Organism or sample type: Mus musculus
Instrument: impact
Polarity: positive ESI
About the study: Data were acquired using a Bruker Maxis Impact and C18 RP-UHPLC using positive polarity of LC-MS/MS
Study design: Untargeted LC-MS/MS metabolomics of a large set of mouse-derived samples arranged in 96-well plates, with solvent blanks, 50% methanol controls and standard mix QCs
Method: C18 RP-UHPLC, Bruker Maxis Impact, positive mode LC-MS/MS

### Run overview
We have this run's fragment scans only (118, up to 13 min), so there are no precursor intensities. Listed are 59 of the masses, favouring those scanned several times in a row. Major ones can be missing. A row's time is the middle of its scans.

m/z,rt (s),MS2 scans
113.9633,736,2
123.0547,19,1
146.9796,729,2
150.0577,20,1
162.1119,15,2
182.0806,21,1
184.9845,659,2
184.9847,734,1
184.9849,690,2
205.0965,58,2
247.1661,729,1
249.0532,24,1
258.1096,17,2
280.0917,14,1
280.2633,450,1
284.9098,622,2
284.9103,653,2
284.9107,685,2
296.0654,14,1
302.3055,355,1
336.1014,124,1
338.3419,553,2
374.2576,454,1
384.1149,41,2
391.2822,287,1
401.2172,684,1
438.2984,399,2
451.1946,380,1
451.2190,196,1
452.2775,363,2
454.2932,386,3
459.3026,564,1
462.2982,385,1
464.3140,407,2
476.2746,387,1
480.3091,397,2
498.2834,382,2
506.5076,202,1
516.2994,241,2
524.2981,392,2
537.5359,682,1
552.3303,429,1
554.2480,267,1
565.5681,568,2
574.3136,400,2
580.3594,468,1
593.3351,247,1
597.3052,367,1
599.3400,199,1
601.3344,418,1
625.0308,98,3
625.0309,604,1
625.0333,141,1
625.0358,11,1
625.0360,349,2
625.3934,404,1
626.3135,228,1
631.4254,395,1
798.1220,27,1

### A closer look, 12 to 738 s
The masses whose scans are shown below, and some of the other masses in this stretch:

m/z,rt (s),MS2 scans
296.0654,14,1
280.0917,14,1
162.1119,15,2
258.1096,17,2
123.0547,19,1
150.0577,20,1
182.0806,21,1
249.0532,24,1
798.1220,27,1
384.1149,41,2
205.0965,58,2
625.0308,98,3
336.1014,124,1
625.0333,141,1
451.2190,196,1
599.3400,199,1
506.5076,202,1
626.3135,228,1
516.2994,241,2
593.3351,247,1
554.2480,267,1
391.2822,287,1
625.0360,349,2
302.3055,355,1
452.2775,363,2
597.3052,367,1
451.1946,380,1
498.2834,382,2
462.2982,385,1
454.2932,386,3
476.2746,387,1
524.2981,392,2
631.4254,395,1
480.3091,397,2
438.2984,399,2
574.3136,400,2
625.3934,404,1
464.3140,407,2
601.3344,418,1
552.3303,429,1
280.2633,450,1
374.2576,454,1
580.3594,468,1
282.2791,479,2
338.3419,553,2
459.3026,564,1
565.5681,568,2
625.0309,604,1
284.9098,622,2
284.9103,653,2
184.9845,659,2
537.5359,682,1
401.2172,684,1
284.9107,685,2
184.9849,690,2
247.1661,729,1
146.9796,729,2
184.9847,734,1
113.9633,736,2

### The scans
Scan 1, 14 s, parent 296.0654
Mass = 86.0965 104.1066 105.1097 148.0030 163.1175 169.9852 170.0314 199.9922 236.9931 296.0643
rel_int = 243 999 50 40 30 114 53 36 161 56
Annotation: Likely Glycero-3-phosphocholine, C[N+](C)(C)CCOP(=O)([O-])OCC(O)CO (C8H20NO6P, [M+K]+).
Chance of each structure for C8H20NO6P [M+K]+: 0.82 Glycero-3-phosphocholine, C[N+](C)(C)CCOP(=O)([O-])OCC(O)CO | 0.18 not listed
Peaks: 296.0643 = C8H20KNO6P+ (precursor) | 236.9931 = C5H11KO6P+ (*CCOP(=O)([O-])OCC(O)CO) | 104.1066 = C5H14NO+ choline | 86.0965 = C5H12N+

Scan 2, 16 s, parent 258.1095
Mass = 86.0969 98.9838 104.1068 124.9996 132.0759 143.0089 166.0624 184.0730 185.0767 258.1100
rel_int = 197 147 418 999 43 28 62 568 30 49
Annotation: Elutes with scan 1, and together they fit one molecule, C8H20NO6P, as [M+K]+ there and [M+H]+ here. Putatively Glycero-3-phosphocholine (C8H20NO6P, [M+H]+): C[N+](C)(C)CCOP(=O)([O-])OCC(O)CO.
Peaks: 258.1100 = C8H21NO6P+ (precursor) | 184.0730 = C5H15NO4P+ phosphocholine head group | 166.0624 = C5H13NO3P+ (*P(=O)([O-])OCC[N+](C)(C)C) | 124.9996 = C2H6O4P+ | 104.1068 = C5H14NO+ choline | 98.9838 = H4O4P+ | 86.0969 = C5H12N+

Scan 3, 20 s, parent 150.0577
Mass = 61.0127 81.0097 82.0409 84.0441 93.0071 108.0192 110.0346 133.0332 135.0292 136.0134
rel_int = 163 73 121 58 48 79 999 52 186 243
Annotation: Best ion formula, uncertain: C5H12NO2S+. Much of the strong signal is not assigned to this ion.

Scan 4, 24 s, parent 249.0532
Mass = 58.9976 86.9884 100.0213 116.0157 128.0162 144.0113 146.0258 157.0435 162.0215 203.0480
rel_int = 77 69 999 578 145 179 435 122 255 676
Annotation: Ion C8H13N2O5S+, likely [M+H]+ of C8H12N2O5S; structure open. This scan alone may not settle the call.
Chance of each structure for C8H12N2O5S [M+H]+: 0.14 CC1(C(=O)O)NC(C(=O)NCC(=O)O)CS1 (in silico) | 0.86 not listed
Peaks: 203.0480 = C7H11N2O3S+ (loss of CH2O2) | 162.0215 = C5H8NO3S+ (loss of C3H5NO2) | 157.0435 = C6H9N2OS+ (loss of C2H4O4) | 146.0258 = C5H8NO2S+ | 144.0113 = C5H6NO2S+ | 128.0162 = C5H6NOS+ | 116.0157 = C4H6NOS+ | 100.0213 = C4H6NS+

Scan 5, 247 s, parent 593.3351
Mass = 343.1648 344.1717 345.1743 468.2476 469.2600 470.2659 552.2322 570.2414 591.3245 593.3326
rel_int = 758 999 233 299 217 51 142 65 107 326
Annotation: Ion C33H45N4O6+, likely [M+H]+ of C33H44N4O6; structure open.
Chance of each structure for C33H44N4O6 [M+H]+: 0.12 CCC1=C(C)C(=O)NC1CC1=NC(=Cc2[nH]c(CC3NC(=O)C(CC)C3C)c(C)c2CCC(=O)O)C(CCC(=O)O)=C1C (in silico) | 0.04 CCC=C(C)C(Cc1[nH]c(C=C2N=C(CC3NC(=O)C(C)=C3CC)C(C)=C2CCC(=O)O)c(CCC(=O)O)c1C)NC=O | 0.84 not listed
Peaks: 593.3326 = C33H45N4O6+ (precursor) | 468.2476 = C26H34N3O5+ | 344.1717 = C19H24N2O4+• | 343.1648 = C19H23N2O4+

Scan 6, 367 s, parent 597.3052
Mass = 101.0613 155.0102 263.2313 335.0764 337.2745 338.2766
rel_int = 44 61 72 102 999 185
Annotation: A weak lead: LPI 18:2, C27H49O12P, [M+H]+.
Peaks: 337.2745 = C21H37O3+ | 155.0102 = C3H8O5P+

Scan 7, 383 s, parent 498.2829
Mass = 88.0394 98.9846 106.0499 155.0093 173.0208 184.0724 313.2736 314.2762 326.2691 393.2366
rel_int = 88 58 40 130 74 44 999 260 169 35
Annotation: Likely the lipid LPS 16:0 (C22H44NO9P, [M+H]+).
Peaks: 326.2691 = C19H36NO3+ | 313.2736 = C19H37O3+ | 184.0724 = C5H15NO4P+ | 173.0208 = C3H10O6P+ | 155.0093 = C3H8O5P+ | 98.9846 = H4O4P+ | 88.0394 = C3H6NO2+

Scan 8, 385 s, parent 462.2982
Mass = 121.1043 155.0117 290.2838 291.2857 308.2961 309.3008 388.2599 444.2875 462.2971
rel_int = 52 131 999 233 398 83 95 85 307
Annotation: Likely the lipid LPE O-18:3 (C23H44NO6P, [M+H]+).
Peaks: 462.2971 = C23H45NO6P+ (precursor) | 444.2875 = C23H43NO5P+ (loss of H2O) | 388.2599 = C20H39NO4P+ (loss of C3H6O2) | 308.2961 = C20H38NO+ | 290.2838 = C20H36N+

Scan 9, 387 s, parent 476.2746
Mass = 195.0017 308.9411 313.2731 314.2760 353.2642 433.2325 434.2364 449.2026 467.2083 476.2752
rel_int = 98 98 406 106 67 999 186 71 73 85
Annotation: A weak lead: LPE 16:0, C21H44NO7P, [M+Na]+.
Peaks: 476.2752 = C21H44NNaO7P+ (precursor) | 433.2325 = C19H39NaO7P+ (loss of C2H5N) | 353.2642 = C19H38NaO4+ | 313.2731 = C19H37O3+ | 195.0017 = C3H9NaO6P+

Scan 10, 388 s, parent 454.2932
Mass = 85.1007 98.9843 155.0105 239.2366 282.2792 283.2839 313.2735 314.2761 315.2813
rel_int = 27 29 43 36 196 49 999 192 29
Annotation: Appears at about the same time as scan 9, and the two masses fit one molecule, C21H44NO7P, as [M+Na]+ there and [M+H]+ here. LPE 16:0, C21H44NO7P, [M+H]+; lysophosphatidylethanolamine by its class-specific fragments.
Peaks: 313.2735 = C19H37O3+ | 282.2792 = C18H36NO+ | 155.0105 = C3H8O5P+

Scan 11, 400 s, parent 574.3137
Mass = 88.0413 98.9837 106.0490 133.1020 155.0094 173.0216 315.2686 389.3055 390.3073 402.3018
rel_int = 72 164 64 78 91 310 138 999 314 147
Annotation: A weak lead: LPS 22:4, C28H48NO9P, [M+H]+.
Peaks: 402.3018 = C25H40NO3+ | 389.3055 = C25H41O3+ | 315.2686 = C22H35O+ | 173.0216 = C3H10O6P+ | 155.0094 = C3H8O5P+ | 133.1020 = C10H13+ | 106.0490 = C3H8NO3+ | 98.9837 = H4O4P+

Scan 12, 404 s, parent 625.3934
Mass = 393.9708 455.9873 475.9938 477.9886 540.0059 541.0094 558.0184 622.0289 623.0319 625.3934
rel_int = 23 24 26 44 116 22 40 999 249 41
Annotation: Composition C32H58NaO10+; not identified further. This ion alone may not settle the call. Much of the strong signal is not assigned to this ion.

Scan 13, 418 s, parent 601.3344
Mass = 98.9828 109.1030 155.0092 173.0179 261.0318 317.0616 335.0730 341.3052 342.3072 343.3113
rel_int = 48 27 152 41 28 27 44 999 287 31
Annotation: Likely the lipid LPI 18:0 (C27H53O12P, [M+H]+).
Peaks: 341.3052 = C21H41O3+ | 335.0730 = C9H20O11P+ | 155.0092 = C3H8O5P+ | 98.9828 = H4O4P+

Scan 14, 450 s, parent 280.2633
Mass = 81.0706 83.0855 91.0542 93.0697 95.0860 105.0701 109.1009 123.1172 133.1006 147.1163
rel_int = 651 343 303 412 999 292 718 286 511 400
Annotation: Likely the lipid FA 18:2 amide (C18H33NO, [M+H]+).
Peaks: 147.1163 = C11H15+ | 133.1006 = C10H13+ | 123.1172 = C9H15+ | 109.1009 = C8H13+ | 105.0701 = C8H9+ | 95.0860 = C7H11+ | 93.0697 = C7H9+ | 91.0542 = C7H7+ | 83.0855 = C6H11+ | 81.0706 = C6H9+

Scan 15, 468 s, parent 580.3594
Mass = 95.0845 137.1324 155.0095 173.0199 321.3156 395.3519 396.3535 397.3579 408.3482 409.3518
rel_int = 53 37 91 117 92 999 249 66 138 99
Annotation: A weak lead: LPS 22:1, C28H54NO9P, [M+H]+.
Peaks: 408.3482 = C25H46NO3+ | 395.3519 = C25H47O3+ | 321.3156 = C22H41O+ | 173.0199 = C3H10O6P+ | 155.0095 = C3H8O5P+ | 95.0845 = C7H11+

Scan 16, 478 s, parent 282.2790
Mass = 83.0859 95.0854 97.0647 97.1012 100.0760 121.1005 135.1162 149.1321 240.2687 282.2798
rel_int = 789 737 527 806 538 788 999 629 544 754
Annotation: A weak lead: FA 18:1 amide, C18H35NO, [M+H]+.
Peaks: 282.2798 = C18H36NO+ (precursor) | 240.2687 = C16H34N+ (loss of C2H2O) | 149.1321 = C11H17+ | 135.1162 = C10H15+ | 121.1005 = C9H13+ | 100.0760 = C5H10NO+ | 97.1012 = C7H13+ | 97.0647 = C6H9O+ | 95.0854 = C7H11+ | 83.0859 = C6H11+

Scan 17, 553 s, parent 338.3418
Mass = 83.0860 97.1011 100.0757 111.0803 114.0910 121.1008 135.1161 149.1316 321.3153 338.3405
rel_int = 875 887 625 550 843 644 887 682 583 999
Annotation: Ion C22H44NO+, likely [M+H]+ of C22H43NO; structure open. Class: Fatty Acyls.
Peaks: 338.3405 = C22H44NO+ (precursor) | 321.3153 = C22H41O+ (loss of NH3) | 149.1316 = C11H17+ | 135.1161 = C10H15+ | 121.1008 = C9H13+ | 114.0910 = C6H12NO+ | 111.0803 = C7H11O+ | 100.0757 = C5H10NO+ | 97.1011 = C7H13+ | 83.0860 = C6H11+

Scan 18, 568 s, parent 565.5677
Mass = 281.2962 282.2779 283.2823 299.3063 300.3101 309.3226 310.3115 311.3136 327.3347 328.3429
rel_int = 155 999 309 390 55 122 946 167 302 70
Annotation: [M+H]+ of C36H72N2O2; probably N-[2-(hexadecanoylamino)ethyl]octadecanamide, CCCCCCCCCCCCCCCCCC(=O)NCCNC(=O)CCCCCCCCCCCCCCC or a near isomer. Class: Fatty Acyls.
Peaks: 327.3347 = C20H43N2O+ | 310.3115 = C20H40NO+ | 299.3063 = C18H39N2O+ | 282.2779 = C18H36NO+ | 281.2962 = C18H37N2+

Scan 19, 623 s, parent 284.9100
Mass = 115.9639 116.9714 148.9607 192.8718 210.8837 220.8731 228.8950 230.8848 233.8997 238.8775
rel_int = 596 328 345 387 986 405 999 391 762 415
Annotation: Likely inorganic or metal-containing ion.

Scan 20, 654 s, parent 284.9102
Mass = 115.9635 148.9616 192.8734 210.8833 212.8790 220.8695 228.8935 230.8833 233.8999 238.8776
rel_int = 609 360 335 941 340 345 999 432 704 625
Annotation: Likely inorganic or metal-containing ion.

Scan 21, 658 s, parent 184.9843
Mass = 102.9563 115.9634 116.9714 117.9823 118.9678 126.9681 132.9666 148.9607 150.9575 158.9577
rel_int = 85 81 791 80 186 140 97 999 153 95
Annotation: Likely inorganic or metal-containing ion.

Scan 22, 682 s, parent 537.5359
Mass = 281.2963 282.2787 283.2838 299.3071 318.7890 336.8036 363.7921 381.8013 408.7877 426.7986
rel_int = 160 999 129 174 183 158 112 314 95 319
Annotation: [M+H]+ of C34H68N2O2; a weak lead is N-[2-(hexadecanoylamino)ethyl]hexadecanamide, CCCCCCCCCCCCCCCC(=O)NCCNC(=O)CCCCCCCCCCCCCCC or something close to it. Class: Fatty Acyls.
Peaks: 299.3071 = C18H39N2O+ | 282.2787 = C18H36NO+ | 281.2963 = C18H37N2+

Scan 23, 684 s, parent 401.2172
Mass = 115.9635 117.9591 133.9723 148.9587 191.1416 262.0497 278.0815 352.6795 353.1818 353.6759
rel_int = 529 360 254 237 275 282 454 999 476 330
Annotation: Likely metal adduct ion.

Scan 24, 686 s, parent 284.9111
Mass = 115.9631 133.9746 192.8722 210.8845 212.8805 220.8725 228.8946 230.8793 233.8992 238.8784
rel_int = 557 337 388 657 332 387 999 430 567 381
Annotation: Likely inorganic or metal-containing ion.

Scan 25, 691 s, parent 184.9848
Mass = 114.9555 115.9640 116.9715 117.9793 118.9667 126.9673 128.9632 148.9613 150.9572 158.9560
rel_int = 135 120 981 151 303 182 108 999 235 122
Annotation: Likely inorganic or metal-containing ion.

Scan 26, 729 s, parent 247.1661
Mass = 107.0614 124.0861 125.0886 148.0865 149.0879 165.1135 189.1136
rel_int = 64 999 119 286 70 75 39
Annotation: Best ion formula, uncertain: C12H19N6+.
Peaks: 165.1135 = C8H13N4+ (loss of C4H6N2) | 148.0865 = C8H10N3+ (loss of C4H9N3) | 124.0861 = C6H10N3+

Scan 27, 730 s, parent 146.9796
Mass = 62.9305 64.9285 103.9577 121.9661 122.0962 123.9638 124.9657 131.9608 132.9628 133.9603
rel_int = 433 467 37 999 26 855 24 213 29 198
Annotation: Likely inorganic or metal-containing ion.

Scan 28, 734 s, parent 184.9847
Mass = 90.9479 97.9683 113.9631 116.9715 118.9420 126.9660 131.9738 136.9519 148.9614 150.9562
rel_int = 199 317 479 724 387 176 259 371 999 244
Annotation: Likely inorganic or metal-containing ion.

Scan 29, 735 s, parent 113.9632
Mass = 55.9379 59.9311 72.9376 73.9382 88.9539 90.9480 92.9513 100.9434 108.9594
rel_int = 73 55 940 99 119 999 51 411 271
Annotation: Likely inorganic or metal-containing ion.

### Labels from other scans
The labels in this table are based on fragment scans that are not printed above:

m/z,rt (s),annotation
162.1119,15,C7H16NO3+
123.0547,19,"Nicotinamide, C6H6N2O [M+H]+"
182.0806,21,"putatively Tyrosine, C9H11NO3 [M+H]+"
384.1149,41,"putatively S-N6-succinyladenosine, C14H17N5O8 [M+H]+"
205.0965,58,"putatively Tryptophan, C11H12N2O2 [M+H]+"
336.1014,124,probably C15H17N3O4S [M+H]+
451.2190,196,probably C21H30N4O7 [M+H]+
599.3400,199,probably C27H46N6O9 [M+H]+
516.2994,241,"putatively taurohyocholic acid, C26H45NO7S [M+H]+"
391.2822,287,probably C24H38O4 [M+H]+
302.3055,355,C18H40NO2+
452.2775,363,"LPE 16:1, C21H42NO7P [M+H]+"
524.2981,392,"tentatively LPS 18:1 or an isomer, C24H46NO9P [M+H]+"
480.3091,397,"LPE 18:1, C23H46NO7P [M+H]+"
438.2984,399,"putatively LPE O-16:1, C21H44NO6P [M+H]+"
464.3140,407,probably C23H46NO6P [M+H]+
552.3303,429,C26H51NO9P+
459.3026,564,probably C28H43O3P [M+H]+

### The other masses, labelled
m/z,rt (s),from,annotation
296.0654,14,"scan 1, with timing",probably [M+K]+ of the molecule that gives 258.1096 (putatively Glycero-3-phosphocholine)
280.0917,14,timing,probably [M+Na]+ of the molecule that gives 258.1096 (putatively Glycero-3-phosphocholine)
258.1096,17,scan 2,"putatively Glycero-3-phosphocholine, C8H20NO6P [M+H]+"
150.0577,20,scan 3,tentatively C5H12NO2S+ (the spectrum may be mixed)
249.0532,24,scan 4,probably C8H12N2O5S [M+H]+
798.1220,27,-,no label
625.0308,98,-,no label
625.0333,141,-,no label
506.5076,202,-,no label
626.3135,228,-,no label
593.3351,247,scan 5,probably C33H44N4O6 [M+H]+
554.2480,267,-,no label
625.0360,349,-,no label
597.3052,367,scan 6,"tentatively LPI 18:2, C27H49O12P [M+H]+"
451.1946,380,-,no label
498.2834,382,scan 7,"likely LPS 16:0, C22H44NO9P [M+H]+"
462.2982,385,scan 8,"likely LPE O-18:3, C23H44NO6P [M+H]+"
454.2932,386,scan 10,"LPE 16:0, C21H44NO7P [M+H]+"
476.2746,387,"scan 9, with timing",probably [M+Na]+ of the molecule that gives 454.2932 (LPE 16:0)
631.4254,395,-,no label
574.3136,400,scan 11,"tentatively LPS 22:4, C28H48NO9P [M+H]+"
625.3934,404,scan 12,probably C32H58NaO10+ (the spectrum may be mixed)
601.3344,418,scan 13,"likely LPI 18:0, C27H53O12P [M+H]+"
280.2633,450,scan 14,"likely FA 18:2 amide, C18H33NO [M+H]+"
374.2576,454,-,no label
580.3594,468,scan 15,"tentatively LPS 22:1, C28H54NO9P [M+H]+"
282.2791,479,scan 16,"tentatively FA 18:1 amide, C18H35NO [M+H]+, usually a lab contaminant"
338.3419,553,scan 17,probably C22H43NO [M+H]+
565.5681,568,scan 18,"likely N-[2-(hexadecanoylamino)ethyl]octadecanamide or an isomer, C36H72N2O2 [M+H]+, usually a lab contaminant"
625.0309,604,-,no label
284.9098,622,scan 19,probably an inorganic or metal-containing ion
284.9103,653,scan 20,probably an inorganic or metal-containing ion
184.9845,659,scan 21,probably an inorganic or metal-containing ion
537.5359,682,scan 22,"tentatively N-[2-(hexadecanoylamino)ethyl]hexadecanamide or an isomer, C34H68N2O2 [M+H]+, usually a lab contaminant"
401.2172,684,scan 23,probably a metal adduct ion
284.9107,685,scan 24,probably an inorganic or metal-containing ion
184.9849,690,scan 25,probably an inorganic or metal-containing ion
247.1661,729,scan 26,tentatively C12H19N6+
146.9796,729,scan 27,probably an inorganic or metal-containing ion
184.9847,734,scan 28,probably an inorganic or metal-containing ion
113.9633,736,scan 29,probably an inorganic or metal-containing ion

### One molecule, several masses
- At 17 s, 3 masses probably come from one molecule, putatively Glycero-3-phosphocholine (C8H20NO6P): 258.1096 [M+H]+, 280.0917 [M+Na]+ and 296.0654 [M+K]+.
- At 386 s, 2 masses probably come from one molecule, LPE 16:0 (C21H44NO7P): 454.2932 [M+H]+ and 476.2746 [M+Na]+.